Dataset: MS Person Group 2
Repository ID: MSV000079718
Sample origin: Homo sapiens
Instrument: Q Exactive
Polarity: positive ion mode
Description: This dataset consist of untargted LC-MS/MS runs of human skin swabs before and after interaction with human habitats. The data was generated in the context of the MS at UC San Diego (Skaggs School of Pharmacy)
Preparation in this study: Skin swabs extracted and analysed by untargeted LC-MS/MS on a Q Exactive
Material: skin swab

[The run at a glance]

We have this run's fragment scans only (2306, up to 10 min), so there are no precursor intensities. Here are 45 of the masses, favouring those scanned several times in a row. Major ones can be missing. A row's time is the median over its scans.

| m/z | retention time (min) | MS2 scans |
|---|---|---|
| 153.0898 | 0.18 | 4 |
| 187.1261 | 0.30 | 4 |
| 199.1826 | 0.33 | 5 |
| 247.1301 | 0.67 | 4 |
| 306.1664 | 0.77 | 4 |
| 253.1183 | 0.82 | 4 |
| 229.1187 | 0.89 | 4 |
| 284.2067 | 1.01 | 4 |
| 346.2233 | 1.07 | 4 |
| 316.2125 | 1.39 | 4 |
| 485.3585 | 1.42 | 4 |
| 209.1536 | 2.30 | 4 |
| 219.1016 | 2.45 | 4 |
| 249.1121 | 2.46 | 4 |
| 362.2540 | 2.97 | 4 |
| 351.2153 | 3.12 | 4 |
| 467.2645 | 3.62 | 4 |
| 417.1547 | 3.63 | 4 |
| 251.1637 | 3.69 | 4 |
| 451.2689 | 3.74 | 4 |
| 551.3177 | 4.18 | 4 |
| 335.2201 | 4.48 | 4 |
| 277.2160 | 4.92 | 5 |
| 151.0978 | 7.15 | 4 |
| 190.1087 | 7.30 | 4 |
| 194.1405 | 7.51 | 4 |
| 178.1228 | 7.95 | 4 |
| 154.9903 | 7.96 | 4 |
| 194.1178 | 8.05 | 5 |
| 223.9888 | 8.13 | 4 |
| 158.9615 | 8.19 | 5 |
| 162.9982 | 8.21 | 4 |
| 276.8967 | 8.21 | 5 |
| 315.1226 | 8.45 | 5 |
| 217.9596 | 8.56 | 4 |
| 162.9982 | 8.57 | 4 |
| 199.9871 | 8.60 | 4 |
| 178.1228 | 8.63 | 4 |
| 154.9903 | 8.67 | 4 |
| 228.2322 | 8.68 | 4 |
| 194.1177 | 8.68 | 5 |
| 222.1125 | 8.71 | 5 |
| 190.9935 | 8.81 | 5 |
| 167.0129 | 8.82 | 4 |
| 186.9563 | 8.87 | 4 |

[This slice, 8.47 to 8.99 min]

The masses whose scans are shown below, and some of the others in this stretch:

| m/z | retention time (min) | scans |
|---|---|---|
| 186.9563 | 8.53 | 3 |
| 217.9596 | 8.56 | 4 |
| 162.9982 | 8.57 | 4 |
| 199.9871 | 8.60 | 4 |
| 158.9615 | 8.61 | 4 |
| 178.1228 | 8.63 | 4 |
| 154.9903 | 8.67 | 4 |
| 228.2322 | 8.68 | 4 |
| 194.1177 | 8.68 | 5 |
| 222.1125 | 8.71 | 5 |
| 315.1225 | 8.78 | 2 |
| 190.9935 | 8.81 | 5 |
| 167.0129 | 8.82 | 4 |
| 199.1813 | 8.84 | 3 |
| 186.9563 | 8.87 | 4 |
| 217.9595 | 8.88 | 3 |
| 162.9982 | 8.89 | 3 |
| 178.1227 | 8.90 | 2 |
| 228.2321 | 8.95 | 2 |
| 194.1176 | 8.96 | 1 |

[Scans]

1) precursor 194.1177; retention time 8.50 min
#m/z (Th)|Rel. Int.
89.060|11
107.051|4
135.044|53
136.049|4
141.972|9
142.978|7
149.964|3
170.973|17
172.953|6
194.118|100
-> The ion is C11H16NO2+.
Peak assignments: m/z 194.118 C11H16NO2+ (precursor) | m/z 135.044 C8H7O2+ (C3H9N lost)

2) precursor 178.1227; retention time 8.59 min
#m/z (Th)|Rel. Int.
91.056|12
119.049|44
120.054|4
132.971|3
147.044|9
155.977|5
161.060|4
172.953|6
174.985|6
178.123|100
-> The ion is C11H16NO+.
Peak assignments: m/z 178.123 C11H16NO+ (precursor) | m/z 119.049 C8H7O+ (C3H9N lost)

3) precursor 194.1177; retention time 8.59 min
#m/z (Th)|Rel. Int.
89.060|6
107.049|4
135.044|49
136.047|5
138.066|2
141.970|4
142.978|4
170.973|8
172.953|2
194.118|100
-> The ion is C11H16NO2+.
Peak assignments: m/z 194.118 C11H16NO2+ (precursor) | m/z 135.044 C8H7O2+ (C3H9N lost) | m/z 107.049 C7H7O+ (C4H9NO lost)

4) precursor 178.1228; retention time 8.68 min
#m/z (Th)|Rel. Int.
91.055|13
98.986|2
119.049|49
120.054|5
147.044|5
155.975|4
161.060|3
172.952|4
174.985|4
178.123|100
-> The ion is C11H16NO+.
Peak assignments: m/z 178.123 C11H16NO+ (precursor) | m/z 119.049 C8H7O+ (C3H9N lost) | m/z 91.055 C7H7+ (C4H9NO lost)

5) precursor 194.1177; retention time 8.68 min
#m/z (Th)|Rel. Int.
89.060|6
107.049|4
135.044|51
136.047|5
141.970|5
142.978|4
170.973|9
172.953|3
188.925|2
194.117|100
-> The ion is C11H16NO2+.
Peak assignments: m/z 194.117 C11H16NO2+ (precursor) | m/z 135.044 C8H7O2+ (C3H9N lost) | m/z 107.049 C7H7O+ (C4H9NO lost)

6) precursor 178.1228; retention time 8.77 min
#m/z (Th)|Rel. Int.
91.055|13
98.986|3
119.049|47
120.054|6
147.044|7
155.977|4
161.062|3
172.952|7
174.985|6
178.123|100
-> The ion is C11H16NO+.
Peak assignments: m/z 178.123 C11H16NO+ (precursor) | m/z 119.049 C8H7O+ (C3H9N lost) | m/z 91.055 C7H7+ (C4H9NO lost)

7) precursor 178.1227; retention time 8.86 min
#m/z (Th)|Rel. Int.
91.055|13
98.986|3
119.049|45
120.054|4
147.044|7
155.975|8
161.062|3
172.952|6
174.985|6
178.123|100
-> The ion is C11H16NO+.
Peak assignments: m/z 178.123 C11H16NO+ (precursor) | m/z 119.049 C8H7O+ (C3H9N lost) | m/z 91.055 C7H7+ (C4H9NO lost)

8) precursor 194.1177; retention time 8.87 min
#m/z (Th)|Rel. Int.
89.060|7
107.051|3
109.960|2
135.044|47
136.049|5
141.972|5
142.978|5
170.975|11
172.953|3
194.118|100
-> The ion is C11H16NO2+.
Peak assignments: m/z 194.118 C11H16NO2+ (precursor) | m/z 135.044 C8H7O2+ (C3H9N lost)

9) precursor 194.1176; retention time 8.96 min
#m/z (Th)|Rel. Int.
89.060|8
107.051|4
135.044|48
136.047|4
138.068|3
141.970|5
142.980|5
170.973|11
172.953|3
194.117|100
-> The ion is C11H16NO2+.
Peak assignments: m/z 194.117 C11H16NO2+ (precursor) | m/z 135.044 C8H7O2+ (C3H9N lost)

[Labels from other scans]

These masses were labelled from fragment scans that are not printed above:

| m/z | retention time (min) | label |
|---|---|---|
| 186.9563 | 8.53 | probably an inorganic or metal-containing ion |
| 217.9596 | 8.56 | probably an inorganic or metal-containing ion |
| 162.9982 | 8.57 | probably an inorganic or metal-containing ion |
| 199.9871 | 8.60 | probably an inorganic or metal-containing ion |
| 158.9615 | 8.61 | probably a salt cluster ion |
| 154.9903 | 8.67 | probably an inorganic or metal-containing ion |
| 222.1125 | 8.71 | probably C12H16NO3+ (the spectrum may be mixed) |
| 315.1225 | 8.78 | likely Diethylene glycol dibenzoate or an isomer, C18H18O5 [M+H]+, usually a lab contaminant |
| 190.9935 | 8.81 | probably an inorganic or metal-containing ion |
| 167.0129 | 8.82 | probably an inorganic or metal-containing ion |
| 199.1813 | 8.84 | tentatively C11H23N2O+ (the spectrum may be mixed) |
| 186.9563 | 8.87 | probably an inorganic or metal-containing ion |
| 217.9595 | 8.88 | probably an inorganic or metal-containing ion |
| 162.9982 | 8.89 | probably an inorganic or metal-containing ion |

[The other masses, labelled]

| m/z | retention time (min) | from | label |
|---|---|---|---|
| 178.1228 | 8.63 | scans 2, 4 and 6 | C11H16NO+ |
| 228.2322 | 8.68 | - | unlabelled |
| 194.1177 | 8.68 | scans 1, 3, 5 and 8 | C11H16NO2+ |
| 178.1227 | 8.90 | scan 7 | C11H16NO+ |
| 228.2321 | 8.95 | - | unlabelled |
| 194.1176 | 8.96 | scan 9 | C11H16NO2+ |